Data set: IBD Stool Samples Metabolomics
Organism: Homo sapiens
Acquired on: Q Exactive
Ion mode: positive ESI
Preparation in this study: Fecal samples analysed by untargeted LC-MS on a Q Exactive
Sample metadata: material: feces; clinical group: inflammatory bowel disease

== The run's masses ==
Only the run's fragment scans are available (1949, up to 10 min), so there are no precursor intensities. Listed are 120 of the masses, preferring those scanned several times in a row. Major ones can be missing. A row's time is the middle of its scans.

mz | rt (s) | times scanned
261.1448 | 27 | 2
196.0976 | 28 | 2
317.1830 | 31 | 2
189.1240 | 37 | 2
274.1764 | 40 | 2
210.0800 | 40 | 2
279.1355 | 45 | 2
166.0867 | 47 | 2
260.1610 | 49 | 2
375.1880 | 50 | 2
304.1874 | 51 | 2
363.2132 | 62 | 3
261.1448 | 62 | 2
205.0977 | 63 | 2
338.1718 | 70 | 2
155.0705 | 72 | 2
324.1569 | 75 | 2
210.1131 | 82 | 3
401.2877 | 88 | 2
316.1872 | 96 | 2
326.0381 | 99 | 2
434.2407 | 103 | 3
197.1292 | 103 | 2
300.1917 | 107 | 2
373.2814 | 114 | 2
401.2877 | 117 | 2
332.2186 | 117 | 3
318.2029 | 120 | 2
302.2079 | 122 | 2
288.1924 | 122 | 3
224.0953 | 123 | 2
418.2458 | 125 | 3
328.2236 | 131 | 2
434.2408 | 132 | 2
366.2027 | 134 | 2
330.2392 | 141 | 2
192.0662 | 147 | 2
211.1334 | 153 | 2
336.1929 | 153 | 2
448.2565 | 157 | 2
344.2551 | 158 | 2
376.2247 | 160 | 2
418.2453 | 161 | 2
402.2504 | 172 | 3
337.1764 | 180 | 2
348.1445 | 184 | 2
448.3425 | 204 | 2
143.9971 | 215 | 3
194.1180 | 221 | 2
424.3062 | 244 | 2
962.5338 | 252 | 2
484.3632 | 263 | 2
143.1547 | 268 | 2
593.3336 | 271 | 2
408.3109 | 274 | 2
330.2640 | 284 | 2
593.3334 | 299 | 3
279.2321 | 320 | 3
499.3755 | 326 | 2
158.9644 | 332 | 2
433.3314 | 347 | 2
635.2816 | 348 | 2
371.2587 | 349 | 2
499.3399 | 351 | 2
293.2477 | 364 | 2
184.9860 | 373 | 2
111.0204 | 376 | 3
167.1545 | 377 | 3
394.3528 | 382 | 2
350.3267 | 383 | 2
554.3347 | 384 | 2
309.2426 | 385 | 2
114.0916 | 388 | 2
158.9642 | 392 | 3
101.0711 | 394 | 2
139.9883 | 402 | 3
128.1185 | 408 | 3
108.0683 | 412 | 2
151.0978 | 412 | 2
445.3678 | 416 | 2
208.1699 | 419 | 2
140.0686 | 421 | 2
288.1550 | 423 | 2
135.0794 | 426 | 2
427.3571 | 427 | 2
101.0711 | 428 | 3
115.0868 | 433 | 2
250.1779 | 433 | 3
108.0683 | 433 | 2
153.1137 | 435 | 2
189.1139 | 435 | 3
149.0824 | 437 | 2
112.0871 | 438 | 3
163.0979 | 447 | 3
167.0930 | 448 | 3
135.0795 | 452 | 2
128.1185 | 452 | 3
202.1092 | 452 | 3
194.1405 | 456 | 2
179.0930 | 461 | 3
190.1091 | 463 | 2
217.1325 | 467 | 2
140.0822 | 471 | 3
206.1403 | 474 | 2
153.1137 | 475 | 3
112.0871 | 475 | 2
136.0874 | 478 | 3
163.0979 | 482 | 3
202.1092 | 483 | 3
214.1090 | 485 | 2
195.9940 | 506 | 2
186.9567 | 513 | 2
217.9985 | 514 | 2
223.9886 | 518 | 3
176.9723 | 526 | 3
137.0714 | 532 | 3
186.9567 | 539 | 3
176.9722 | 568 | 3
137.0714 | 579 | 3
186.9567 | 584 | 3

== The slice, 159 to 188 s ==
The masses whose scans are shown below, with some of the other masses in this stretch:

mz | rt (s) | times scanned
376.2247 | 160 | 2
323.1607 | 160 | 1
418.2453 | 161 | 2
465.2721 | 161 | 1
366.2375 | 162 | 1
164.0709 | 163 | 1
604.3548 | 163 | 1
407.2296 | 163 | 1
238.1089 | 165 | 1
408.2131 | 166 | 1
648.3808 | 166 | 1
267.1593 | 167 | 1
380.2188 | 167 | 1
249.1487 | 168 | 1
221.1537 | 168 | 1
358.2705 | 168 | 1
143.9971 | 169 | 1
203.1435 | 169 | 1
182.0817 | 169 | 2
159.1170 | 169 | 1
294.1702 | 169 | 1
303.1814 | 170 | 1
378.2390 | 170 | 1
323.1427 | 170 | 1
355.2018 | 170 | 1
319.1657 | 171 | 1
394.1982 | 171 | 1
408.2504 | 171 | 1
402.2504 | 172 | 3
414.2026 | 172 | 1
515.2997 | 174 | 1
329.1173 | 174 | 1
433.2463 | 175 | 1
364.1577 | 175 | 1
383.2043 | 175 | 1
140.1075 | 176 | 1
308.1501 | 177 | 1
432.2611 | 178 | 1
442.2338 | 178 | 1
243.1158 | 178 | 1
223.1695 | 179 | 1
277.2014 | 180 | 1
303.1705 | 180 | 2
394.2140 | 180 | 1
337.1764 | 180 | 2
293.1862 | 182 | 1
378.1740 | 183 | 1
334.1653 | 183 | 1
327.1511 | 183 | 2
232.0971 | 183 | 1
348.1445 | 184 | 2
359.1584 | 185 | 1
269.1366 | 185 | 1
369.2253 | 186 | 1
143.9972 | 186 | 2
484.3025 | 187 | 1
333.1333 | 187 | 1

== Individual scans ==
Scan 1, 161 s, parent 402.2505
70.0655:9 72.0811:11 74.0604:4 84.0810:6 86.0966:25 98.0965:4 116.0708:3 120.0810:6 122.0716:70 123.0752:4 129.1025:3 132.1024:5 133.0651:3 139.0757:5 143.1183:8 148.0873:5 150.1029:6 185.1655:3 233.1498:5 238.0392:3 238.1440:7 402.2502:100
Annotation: C21H32N5O3+; most likely C21H31N5O3 as [M+H]+. No structure assigned. (p = 0.94). Class: Diazinanes.
Assigned peaks:
- m/z 70.0655 C4H8N+
- m/z 72.0811 C4H10N+
- m/z 74.0604 C3H8NO+
- m/z 84.0810 C5H10N+
- m/z 86.0966 C5H12N+
- m/z 98.0965 C6H12N+
- m/z 120.0810 C8H10N+
- m/z 122.0716 C6H8N3+
- m/z 129.1025 C6H13N2O+
- m/z 132.1024 C6H14NO2+
- m/z 139.0757 C8H11O2+
- m/z 143.1183 C7H15N2O+
- m/z 148.0873 C8H10N3+
- m/z 150.1029 C8H12N3+
- m/z 238.1440 C13H20NO3+
- m/z 402.2502 precursor
Possible structures for C21H31N5O3 [M+H]+ (probability):
- 6-hydroxy buspirone, O=C1CC2(CCCC2)C(O)C(=O)N1CCCCN1CCN(c2ncccn2)CC1 0.45
- O=C1CC2(CCC(O)C2)CC(=O)N1CCCCN1CCN(c2ncccn2)CC1 0.10
- O=C(O)C1C2CCC(C2)C1C(=O)NCCCCN1CCN(c2ncccn2)CC1 0.03
- none of these 0.42

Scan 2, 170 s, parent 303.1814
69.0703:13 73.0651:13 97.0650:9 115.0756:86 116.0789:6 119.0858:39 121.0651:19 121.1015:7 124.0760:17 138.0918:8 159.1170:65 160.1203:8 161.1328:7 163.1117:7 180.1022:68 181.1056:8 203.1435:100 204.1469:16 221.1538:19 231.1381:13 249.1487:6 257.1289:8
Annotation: Tentative composition C15H27O6+. A better scan would help confirm this. (p = 0.81).
Assigned peaks:
- m/z 69.0703 C5H9+
- m/z 73.0651 C4H9O+
- m/z 97.0650 C6H9O+
- m/z 115.0756 C6H11O2+
- m/z 119.0858 C9H11+
- m/z 121.0651 C8H9O+
- m/z 121.1015 C9H13+
- m/z 159.1170 C12H15+
- m/z 161.1328 C12H17+
- m/z 163.1117 C11H15O+
- m/z 203.1435 C14H19O+
- m/z 221.1538 C14H21O2+
- m/z 231.1381 C15H19O2+
- m/z 249.1487 C15H21O3+

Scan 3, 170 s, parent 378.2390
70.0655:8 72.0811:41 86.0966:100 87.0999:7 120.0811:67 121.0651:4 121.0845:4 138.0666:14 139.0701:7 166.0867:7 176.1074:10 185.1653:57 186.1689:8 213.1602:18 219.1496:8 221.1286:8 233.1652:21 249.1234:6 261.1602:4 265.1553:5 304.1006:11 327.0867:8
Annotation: C20H32N3O4+; most likely C20H31N3O4 as [M+H]+. No structure assigned. (p = 0.96).
Assigned peaks:
- m/z 70.0655 C4H8N+
- m/z 72.0811 C4H10N+
- m/z 86.0966 C5H12N+
- m/z 120.0811 C8H10N+
- m/z 121.0651 C8H9O+
- m/z 138.0666 C6H8N3O+
- m/z 166.0867 C9H12NO2+
- m/z 176.1074 C11H14NO+
- m/z 185.1653 C10H21N2O+
- m/z 213.1602 C11H21N2O2+
- m/z 219.1496 C13H19N2O+
- m/z 221.1286 C12H17N2O2+
- m/z 233.1652 C14H21N2O+
- m/z 249.1234 C13H17N2O3+
- m/z 261.1602 C15H21N2O2+
- m/z 265.1553 C14H21N2O3+
Possible structures for C20H31N3O4 [M+H]+ (probability):
- Val-Leu-Phe, CC(C)CC(NC(=O)C(N)C(C)C)C(=O)NC(Cc1ccccc1)C(=O)O 0.19
- Val-Ile-Phe, CCC(C)C(NC(=O)C(N)C(C)C)C(=O)NC(Cc1ccccc1)C(=O)O 0.08
- none of these 0.73

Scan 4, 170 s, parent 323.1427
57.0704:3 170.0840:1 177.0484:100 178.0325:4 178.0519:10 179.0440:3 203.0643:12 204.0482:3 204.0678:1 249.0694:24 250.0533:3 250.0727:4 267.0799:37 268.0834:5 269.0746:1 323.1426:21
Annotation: C16H23N2O3S+; most likely C16H22N2O3S as [M+H]+. No structure assigned. (p = 0.76).
Assigned peaks:
- m/z 177.0484 C9H9N2S+
- m/z 178.0325 C9H8NOS+
- m/z 203.0643 C11H11N2S+
- m/z 249.0694 C12H13N2O2S+
- m/z 267.0799 C12H15N2O3S+
- m/z 323.1426 precursor

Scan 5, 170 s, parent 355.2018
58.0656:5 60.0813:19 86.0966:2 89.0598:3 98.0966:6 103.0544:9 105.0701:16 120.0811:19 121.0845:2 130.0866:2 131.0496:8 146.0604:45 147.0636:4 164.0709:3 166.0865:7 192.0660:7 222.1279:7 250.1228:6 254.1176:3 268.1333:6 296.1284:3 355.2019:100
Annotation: Ion formula C21H27N2O3+; adduct and structure open. (p = 0.94).
Assigned peaks:
- m/z 58.0656 C3H8N+
- m/z 60.0813 C3H10N+
- m/z 86.0966 C5H12N+
- m/z 98.0966 C6H12N+
- m/z 103.0544 C8H7+
- m/z 105.0701 C8H9+
- m/z 120.0811 C8H10N+
- m/z 130.0866 C6H12NO2+
- m/z 131.0496 C9H7O+
- m/z 146.0604 C9H8NO+
- m/z 164.0709 C9H10NO2+
- m/z 166.0865 C9H12NO2+
- m/z 192.0660 C10H10NO3+
- m/z 222.1279 C16H16N+
- m/z 250.1228 C17H16NO+
- m/z 254.1176 C16H16NO2+
- m/z 268.1333 C17H18NO2+
- m/z 296.1284 C18H18NO3+
- m/z 355.2019 precursor

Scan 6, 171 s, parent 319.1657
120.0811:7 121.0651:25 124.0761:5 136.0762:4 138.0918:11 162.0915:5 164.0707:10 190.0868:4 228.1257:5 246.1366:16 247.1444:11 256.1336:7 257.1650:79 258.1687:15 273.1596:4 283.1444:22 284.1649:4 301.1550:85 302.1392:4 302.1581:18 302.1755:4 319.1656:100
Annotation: C17H23N2O4+; most likely C17H22N2O4 as [M+H]+. No structure assigned. (p = 0.89).
Assigned peaks:
- m/z 120.0811 C8H10N+
- m/z 121.0651 C8H9O+
- m/z 124.0761 C7H10NO+
- m/z 136.0762 C8H10NO+
- m/z 138.0918 C8H12NO+
- m/z 162.0915 C10H12NO+
- m/z 164.0707 C9H10NO2+
- m/z 190.0868 C11H12NO2+
- m/z 246.1366 C14H18N2O2+•
- m/z 247.1444 C14H19N2O2+
- m/z 256.1336 C16H18NO2+
- m/z 257.1650 C16H21N2O+
- m/z 273.1596 C16H21N2O2+
- m/z 283.1444 C17H19N2O2+
- m/z 301.1550 C17H21N2O3+
- m/z 302.1392 C17H20NO4+
- m/z 319.1656 precursor

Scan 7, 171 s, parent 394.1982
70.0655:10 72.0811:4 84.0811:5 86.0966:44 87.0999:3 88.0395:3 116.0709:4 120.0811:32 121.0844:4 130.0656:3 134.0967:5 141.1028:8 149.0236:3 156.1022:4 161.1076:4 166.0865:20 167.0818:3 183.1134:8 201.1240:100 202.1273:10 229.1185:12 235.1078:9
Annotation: Tentatively Asp-Ile-Phe, CCC(C)C(NC(=O)C(N)CC(=O)O)C(=O)NC(Cc1ccccc1)C(=O)O or a related isomer (C19H27N3O6, [M+H]+). (p = 0.50).
Assigned peaks:
- m/z 70.0655 C4H8N+
- m/z 72.0811 C4H10N+
- m/z 84.0811 C5H10N+
- m/z 86.0966 C5H12N+
- m/z 116.0709 C5H10NO2+
- m/z 120.0811 C8H10N+
- m/z 134.0967 C9H12N+
- m/z 141.1028 C7H13N2O+
- m/z 156.1022 C8H14NO2+
- m/z 161.1076 C10H13N2+
- m/z 166.0865 C9H12NO2+
- m/z 183.1134 C9H15N2O2+
- m/z 201.1240 C9H17N2O3+
- m/z 229.1185 C10H17N2O4+
- m/z 235.1078 C12H15N2O3+

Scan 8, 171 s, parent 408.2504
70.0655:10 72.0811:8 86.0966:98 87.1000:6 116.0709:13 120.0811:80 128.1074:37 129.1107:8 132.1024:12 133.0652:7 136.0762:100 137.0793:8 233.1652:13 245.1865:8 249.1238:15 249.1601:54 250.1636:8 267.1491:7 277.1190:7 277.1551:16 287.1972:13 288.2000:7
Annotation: Tentatively Tyr-Leu-Ile, CCC(C)C(NC(=O)C(CC(C)C)NC(=O)C(N)Cc1ccc(O)cc1)C(=O)O or a related isomer (C21H33N3O5, [M+H]+). (p = 0.52).
Assigned peaks:
- m/z 70.0655 C4H8N+
- m/z 72.0811 C4H10N+
- m/z 86.0966 C5H12N+
- m/z 116.0709 C5H10NO2+
- m/z 120.0811 C8H10N+
- m/z 128.1074 C7H14NO+
- m/z 132.1024 C6H14NO2+
- m/z 133.0652 C9H9O+
- m/z 136.0762 C8H10NO+
- m/z 233.1652 C14H21N2O+
- m/z 245.1865 C12H25N2O3+
- m/z 249.1238 C13H17N2O3+
- m/z 249.1601 C14H21N2O2+
- m/z 277.1190 C14H17N2O4+
- m/z 277.1551 C15H21N2O3+
- m/z 287.1972 C14H27N2O4+

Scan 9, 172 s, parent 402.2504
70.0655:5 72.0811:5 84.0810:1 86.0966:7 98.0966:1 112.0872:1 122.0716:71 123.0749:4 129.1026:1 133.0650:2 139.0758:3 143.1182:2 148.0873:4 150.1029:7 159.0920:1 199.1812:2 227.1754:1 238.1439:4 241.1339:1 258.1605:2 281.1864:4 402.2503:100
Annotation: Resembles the [M+H]+ spectrum of Gepirone (CC1(C)CC(=O)N(CCCCN2CCN(c3ncccn3)CC2)C(=O)C1, m/z 360.2394); the precursor differs by +C2H2O. (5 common, 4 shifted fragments) So [M+H]+ of C21H31N5O3. The link is tentative.
Assigned peaks:
- m/z 72.0811 C4H10N+
- m/z 98.0966 C6H12N+
- m/z 122.0716 C6H8N3+
- m/z 139.0758 C8H11O2+
- m/z 148.0873 C8H10N3+
- m/z 150.1029 C8H12N3+
- m/z 238.1439 C13H20NO3+
- m/z 281.1864 C15H25N2O3+
- m/z 402.2503 precursor

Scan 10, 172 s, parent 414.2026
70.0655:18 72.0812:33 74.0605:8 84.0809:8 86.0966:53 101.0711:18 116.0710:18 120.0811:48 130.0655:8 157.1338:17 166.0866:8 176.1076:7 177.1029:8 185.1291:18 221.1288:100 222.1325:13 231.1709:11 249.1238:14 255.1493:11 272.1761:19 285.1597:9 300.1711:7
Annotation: Tentatively Phe-Thr-Phe, CC(O)C(NC(=O)C(N)Cc1ccccc1)C(=O)NC(Cc1ccccc1)C(=O)O or a related isomer (C22H27N3O5, [M+H]+). (p = 0.51).
Assigned peaks:
- m/z 70.0655 C4H8N+
- m/z 72.0812 C4H10N+
- m/z 74.0605 C3H8NO+
- m/z 84.0809 C5H10N+
- m/z 86.0966 C5H12N+
- m/z 101.0711 C4H9N2O+
- m/z 116.0710 C5H10NO2+
- m/z 120.0811 C8H10N+
- m/z 130.0655 C9H8N+
- m/z 157.1338 C8H17N2O+
- m/z 166.0866 C9H12NO2+
- m/z 176.1076 C11H14NO+
- m/z 177.1029 C10H13N2O+
- m/z 185.1291 C9H17N2O2+
- m/z 221.1288 C12H17N2O2+
- m/z 249.1238 C13H17N2O3+
- m/z 255.1493 C16H19N2O+
- m/z 272.1761 C16H22N3O+
- m/z 285.1597 C17H21N2O2+
- m/z 300.1711 C17H22N3O2+
Possible structures for C22H27N3O5 [M+H]+ (probability):
- Phe-Thr-Phe, CC(O)C(NC(=O)C(N)Cc1ccccc1)C(=O)NC(Cc1ccccc1)C(=O)O 0.11
- Thr-Phe-Phe, CC(O)C(N)C(=O)NC(Cc1ccccc1)C(=O)NC(Cc1ccccc1)C(=O)O 0.03
- none of these 0.86

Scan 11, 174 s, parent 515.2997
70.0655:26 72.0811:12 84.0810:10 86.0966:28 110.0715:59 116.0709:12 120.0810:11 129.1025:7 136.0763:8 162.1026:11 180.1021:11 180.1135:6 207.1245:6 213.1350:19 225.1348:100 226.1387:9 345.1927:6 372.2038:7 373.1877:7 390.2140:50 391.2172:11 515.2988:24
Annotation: Fragments with one fitting formula: 162.1026 C9H12N3+, 136.0763 C8H10NO+, 129.1025 C6H13N2O+, 120.0810 C8H10N+, 116.0709 C5H10NO2+, 110.0715 C5H8N3+, 86.0966 C5H12N+, 84.0810 C5H10N+, 72.0811 C4H10N+, 70.0655 C4H8N+. Commonly read as 110.0715 (histidine immonium), 86.0966 (leucine or isoleucine immonium), 70.0655 (proline immonium), though other structures fit.

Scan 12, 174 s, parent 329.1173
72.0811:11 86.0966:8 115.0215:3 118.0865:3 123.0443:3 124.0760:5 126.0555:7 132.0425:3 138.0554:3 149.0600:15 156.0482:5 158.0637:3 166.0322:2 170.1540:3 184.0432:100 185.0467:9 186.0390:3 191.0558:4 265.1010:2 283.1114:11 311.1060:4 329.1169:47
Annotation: Tentative composition C14H21N2O5S+. (p = 0.62).
Assigned peaks:
- m/z 72.0811 C4H10N+
- m/z 86.0966 C5H12N+
- m/z 124.0760 C7H10NO+
- m/z 126.0555 C6H8NO2+
- m/z 149.0600 C9H9O2+
- m/z 156.0482 C7H10NOS+
- m/z 184.0432 C8H10NO2S+
- m/z 283.1114 C13H19N2O3S+
- m/z 329.1169 precursor

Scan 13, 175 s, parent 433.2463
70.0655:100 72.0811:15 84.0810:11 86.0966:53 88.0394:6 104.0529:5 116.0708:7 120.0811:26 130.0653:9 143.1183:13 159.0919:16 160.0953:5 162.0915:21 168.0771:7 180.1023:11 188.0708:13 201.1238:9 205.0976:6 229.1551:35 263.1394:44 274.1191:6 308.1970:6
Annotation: Tentative composition C22H33N4O5+. (p = 0.52).
Assigned peaks:
- m/z 70.0655 C4H8N+
- m/z 72.0811 C4H10N+
- m/z 84.0810 C5H10N+
- m/z 86.0966 C5H12N+
- m/z 88.0394 C3H6NO2+
- m/z 116.0708 C5H10NO2+
- m/z 120.0811 C8H10N+
- m/z 130.0653 C9H8N+
- m/z 143.1183 C7H15N2O+
- m/z 159.0919 C10H11N2+
- m/z 162.0915 C10H12NO+
- m/z 168.0771 C7H10N3O2+
- m/z 180.1023 C10H14NO2+
- m/z 188.0708 C11H10NO2+
- m/z 201.1238 C9H17N2O3+
- m/z 205.0976 C11H13N2O2+
- m/z 229.1551 C11H21N2O3+
- m/z 263.1394 C14H19N2O3+
- m/z 274.1191 C14H16N3O3+
- m/z 308.1970 C16H26N3O3+

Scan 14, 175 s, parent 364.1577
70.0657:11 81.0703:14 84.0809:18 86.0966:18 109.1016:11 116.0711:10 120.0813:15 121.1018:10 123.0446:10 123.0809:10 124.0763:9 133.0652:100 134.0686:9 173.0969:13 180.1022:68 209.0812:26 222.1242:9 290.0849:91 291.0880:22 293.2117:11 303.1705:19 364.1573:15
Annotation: C19H26NO4S+; most likely C19H25NO4S as [M+H]+. No structure assigned. (p = 0.72).
Assigned peaks:
- m/z 70.0657 C4H8N+
- m/z 81.0703 C6H9+
- m/z 84.0809 C5H10N+
- m/z 86.0966 C5H12N+
- m/z 109.1016 C8H13+
- m/z 116.0711 C5H10NO2+
- m/z 120.0813 C8H10N+
- m/z 121.1018 C9H13+
- m/z 123.0446 C7H7O2+
- m/z 123.0809 C8H11O+
- m/z 124.0763 C7H10NO+
- m/z 133.0652 C9H9O+
- m/z 173.0969 C12H13O+
- m/z 180.1022 C10H14NO2+
- m/z 209.0812 C11H13O4+
- m/z 290.0849 C15H16NO3S+
- m/z 364.1573 precursor
Possible structures for C19H25NO4S [M+H]+ (probability):
- CC1(C)C2CCC1(CS(=O)(=O)NC1c3ccccc3CC1O)C(=O)C2 0.22
- none of these 0.78

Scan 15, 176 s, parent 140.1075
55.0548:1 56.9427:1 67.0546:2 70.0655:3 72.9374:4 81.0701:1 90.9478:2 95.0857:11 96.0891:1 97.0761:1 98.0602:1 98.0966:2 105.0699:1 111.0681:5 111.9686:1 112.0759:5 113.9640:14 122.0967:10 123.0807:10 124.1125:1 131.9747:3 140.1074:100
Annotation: Tentative composition C8H14NO+. (p = 0.64).
Assigned peaks:
- m/z 55.0548 C4H7+
- m/z 67.0546 C5H7+
- m/z 70.0655 C4H8N+
- m/z 81.0701 C6H9+
- m/z 95.0857 C7H11+
- m/z 98.0602 C5H8NO+
- m/z 98.0966 C6H12N+
- m/z 105.0699 C8H9+
- m/z 112.0759 C6H10NO+
- m/z 122.0967 C8H12N+
- m/z 123.0807 C8H11O+
- m/z 140.1074 precursor

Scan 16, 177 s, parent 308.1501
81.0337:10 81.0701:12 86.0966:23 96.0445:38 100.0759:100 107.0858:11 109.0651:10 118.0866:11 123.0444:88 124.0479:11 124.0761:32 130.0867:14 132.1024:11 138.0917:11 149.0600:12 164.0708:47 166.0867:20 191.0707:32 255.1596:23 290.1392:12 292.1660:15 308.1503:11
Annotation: Ion formula C16H22NO5+; adduct and structure open. (p = 0.98).
Assigned peaks:
- m/z 81.0337 C5H5O+
- m/z 81.0701 C6H9+
- m/z 86.0966 C5H12N+
- m/z 96.0445 C5H6NO+
- m/z 100.0759 C5H10NO+
- m/z 107.0858 C8H11+
- m/z 109.0651 C7H9O+
- m/z 118.0866 C5H12NO2+
- m/z 123.0444 C7H7O2+
- m/z 124.0761 C7H10NO+
- m/z 130.0867 C6H12NO2+
- m/z 132.1024 C6H14NO2+
- m/z 138.0917 C8H12NO+
- m/z 149.0600 C9H9O2+
- m/z 164.0708 C9H10NO2+
- m/z 166.0867 C9H12NO2+
- m/z 191.0707 C11H11O3+
- m/z 290.1392 C16H20NO4+
- m/z 308.1503 precursor

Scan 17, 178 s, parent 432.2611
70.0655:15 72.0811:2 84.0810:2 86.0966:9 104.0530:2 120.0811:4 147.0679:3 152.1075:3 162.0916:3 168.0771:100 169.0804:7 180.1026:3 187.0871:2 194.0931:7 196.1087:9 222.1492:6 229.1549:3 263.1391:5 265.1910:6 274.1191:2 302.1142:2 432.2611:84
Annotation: Tentatively COc1nc(N2CCN(CCCCN3C(=O)CC4(CCCC4)CC3=O)CC2)ncc1O (C22H33N5O4, [M+H]+). (p = 0.53).
Assigned peaks:
- m/z 70.0655 C4H8N+
- m/z 86.0966 C5H12N+
- m/z 120.0811 C8H10N+
- m/z 168.0771 C7H10N3O2+
- m/z 194.0931 C9H12N3O2+
- m/z 196.1087 C9H14N3O2+
- m/z 222.1492 C13H20NO2+
- m/z 263.1391 C14H19N2O3+
- m/z 265.1910 C15H25N2O2+
- m/z 432.2611 precursor
Possible structures for C22H33N5O4 [M+H]+ (probability):
- COc1nc(N2CCN(CCCCN3C(=O)CC4(CCCC4)CC3=O)CC2)ncc1O 0.53
- none of these 0.47

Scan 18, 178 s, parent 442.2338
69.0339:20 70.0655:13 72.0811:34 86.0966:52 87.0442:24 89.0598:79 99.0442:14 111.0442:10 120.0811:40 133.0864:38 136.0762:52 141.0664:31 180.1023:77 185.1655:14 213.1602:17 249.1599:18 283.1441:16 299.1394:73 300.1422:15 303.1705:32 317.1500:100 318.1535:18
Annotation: Tentative composition C24H32N3O5+. (p = 0.54).
Assigned peaks:
- m/z 69.0339 C4H5O+
- m/z 70.0655 C4H8N+
- m/z 72.0811 C4H10N+
- m/z 86.0966 C5H12N+
- m/z 87.0442 C4H7O2+
- m/z 99.0442 C5H7O2+
- m/z 111.0442 C6H7O2+
- m/z 120.0811 C8H10N+
- m/z 136.0762 C8H10NO+
- m/z 141.0664 C6H9N2O2+
- m/z 180.1023 C10H14NO2+
- m/z 185.1655 C10H21N2O+
- m/z 213.1602 C11H21N2O2+
- m/z 249.1599 C14H21N2O2+
- m/z 283.1441 C17H19N2O2+
- m/z 299.1394 C17H19N2O3+
- m/z 303.1705 C17H23N2O3+
- m/z 317.1500 C17H21N2O4+

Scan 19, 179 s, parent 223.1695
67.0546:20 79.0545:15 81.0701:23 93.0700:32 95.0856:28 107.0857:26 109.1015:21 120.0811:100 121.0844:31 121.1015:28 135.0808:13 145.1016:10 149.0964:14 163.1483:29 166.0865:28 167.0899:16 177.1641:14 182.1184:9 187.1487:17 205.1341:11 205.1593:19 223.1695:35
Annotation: Neutral losses: H2O to 205.1593, 2 H2O to 187.1487, CH2O2 to 177.1641, C2H4O2 to 163.1483. Fragments with one fitting formula: 163.1483 C12H19+, 149.0964 C10H13O+, 135.0808 C9H11O+, 121.1015 C9H13+, 109.1015 C8H13+, 107.0857 C8H11+, 95.0856 C7H11+, 93.0700 C7H9+, 81.0701 C6H9+, 79.0545 C6H7+, 67.0546 C5H7+.

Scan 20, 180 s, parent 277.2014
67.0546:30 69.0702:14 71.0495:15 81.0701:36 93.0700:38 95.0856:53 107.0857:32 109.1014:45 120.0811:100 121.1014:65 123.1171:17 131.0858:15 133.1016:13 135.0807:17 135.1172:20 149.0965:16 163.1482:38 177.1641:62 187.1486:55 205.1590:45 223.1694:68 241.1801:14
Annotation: Neutral losses: 2 H2O to 241.1801, 3 H2O to 223.1694. Fragments with one fitting formula: 120.0811 C8H10N+, 71.0495 C4H7O+, 69.0702 C5H9+, 67.0546 C5H7+. Commonly read as 120.0811 (phenylalanine immonium), though other structures fit.

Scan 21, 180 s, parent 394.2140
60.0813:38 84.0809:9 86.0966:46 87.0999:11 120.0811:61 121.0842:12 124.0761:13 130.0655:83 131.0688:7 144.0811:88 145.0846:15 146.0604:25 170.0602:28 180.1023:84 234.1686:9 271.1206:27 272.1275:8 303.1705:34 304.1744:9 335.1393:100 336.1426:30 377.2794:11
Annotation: C23H28N3O3+; most likely C23H28N3O3 as [M]+. No structure assigned. (p = 0.85).
Assigned peaks:
- m/z 60.0813 C3H10N+
- m/z 84.0809 C5H10N+
- m/z 86.0966 C5H12N+
- m/z 120.0811 C8H10N+
- m/z 124.0761 C7H10NO+
- m/z 130.0655 C9H8N+
- m/z 144.0811 C10H10N+
- m/z 146.0604 C9H8NO+
- m/z 170.0602 C11H8NO+
- m/z 180.1023 C10H14NO2+
- m/z 271.1206 C16H17NO3+•
- m/z 303.1705 C17H23N2O3+
- m/z 335.1393 C20H19N2O3+
Possible structures for C23H28N3O3 [M]+ (probability):
- C[N+](C)(C)C(Cc1c[nH]c2ccccc12)C(=O)NC(Cc1ccccc1)C(=O)O (in silico) 0.21
- none of these 0.79

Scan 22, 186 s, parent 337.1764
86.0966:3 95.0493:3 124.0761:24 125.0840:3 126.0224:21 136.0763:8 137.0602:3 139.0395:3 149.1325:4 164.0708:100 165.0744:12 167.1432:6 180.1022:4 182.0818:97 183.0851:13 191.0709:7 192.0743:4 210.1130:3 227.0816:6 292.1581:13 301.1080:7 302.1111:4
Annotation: C17H25N2O5+; most likely C17H24N2O5 as [M+H]+. No structure assigned. A better scan would help confirm this. (p = 0.73).
Assigned peaks:
- m/z 124.0761 C7H10NO+
- m/z 136.0763 C8H10NO+
- m/z 149.1325 C11H17+
- m/z 164.0708 C9H10NO2+
- m/z 167.1432 C11H19O+
- m/z 180.1022 C10H14NO2+
- m/z 182.0818 C9H12NO3+
- m/z 191.0709 C11H11O3+

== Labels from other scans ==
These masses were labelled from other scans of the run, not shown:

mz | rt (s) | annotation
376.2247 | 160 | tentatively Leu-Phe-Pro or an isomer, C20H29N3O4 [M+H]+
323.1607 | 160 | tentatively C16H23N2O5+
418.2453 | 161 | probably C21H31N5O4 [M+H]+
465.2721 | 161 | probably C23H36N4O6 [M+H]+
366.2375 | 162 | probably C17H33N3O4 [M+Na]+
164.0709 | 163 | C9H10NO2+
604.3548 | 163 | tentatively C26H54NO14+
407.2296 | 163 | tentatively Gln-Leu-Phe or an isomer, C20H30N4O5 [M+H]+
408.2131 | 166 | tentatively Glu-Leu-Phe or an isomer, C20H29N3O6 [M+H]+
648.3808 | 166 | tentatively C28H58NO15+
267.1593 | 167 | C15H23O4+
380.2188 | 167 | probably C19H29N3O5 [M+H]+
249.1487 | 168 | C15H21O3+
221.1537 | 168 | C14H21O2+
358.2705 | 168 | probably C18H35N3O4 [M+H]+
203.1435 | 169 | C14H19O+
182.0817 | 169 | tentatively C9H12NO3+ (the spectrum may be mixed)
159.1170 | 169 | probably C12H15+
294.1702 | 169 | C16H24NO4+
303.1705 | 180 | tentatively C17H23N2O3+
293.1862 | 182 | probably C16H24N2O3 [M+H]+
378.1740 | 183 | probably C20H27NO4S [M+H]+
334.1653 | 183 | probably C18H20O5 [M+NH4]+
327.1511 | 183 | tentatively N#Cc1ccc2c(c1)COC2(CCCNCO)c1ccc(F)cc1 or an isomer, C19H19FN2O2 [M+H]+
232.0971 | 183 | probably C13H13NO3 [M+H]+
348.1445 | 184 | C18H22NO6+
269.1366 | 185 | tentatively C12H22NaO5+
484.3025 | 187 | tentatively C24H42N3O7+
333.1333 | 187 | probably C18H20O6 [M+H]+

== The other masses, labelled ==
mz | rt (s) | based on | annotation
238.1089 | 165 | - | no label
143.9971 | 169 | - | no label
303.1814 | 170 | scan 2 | tentatively C15H27O6+
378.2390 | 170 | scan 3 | probably C20H31N3O4 [M+H]+
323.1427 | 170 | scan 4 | probably C16H22N2O3S [M+H]+
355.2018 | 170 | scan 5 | C21H27N2O3+
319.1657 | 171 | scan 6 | probably C17H22N2O4 [M+H]+
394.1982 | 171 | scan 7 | tentatively Asp-Ile-Phe or an isomer, C19H27N3O6 [M+H]+
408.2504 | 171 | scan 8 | tentatively Tyr-Leu-Ile or an isomer, C21H33N3O5 [M+H]+
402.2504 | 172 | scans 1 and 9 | probably C21H31N5O3 [M+H]+
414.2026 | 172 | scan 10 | tentatively Phe-Thr-Phe or an isomer, C22H27N3O5 [M+H]+
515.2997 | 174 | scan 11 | no label
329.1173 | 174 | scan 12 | tentatively C14H21N2O5S+
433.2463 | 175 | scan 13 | tentatively C22H33N4O5+
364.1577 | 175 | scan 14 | probably C19H25NO4S [M+H]+
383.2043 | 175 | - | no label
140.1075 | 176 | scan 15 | tentatively C8H14NO+
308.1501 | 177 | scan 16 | C16H22NO5+
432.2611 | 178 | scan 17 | tentatively COc1nc(N2CCN(CCCCN3C(=O)CC4(CCCC4)CC3=O)CC2)ncc1O, C22H33N5O4 [M+H]+
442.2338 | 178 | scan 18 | tentatively C24H32N3O5+
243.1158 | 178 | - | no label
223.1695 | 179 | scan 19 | no label
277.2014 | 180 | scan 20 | no label
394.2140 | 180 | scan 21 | probably C23H28N3O3 [M]+
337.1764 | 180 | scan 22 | probably C17H24N2O5 [M+H]+
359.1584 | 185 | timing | probably [M+Na]+ of the molecule that gives 337.1764 (C17H24N2O5)
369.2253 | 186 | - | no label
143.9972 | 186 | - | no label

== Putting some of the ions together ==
- At 180 s, 2 masses probably come from one molecule, C17H24N2O5: 337.1764 [M+H]+ and 359.1584 [M+Na]+.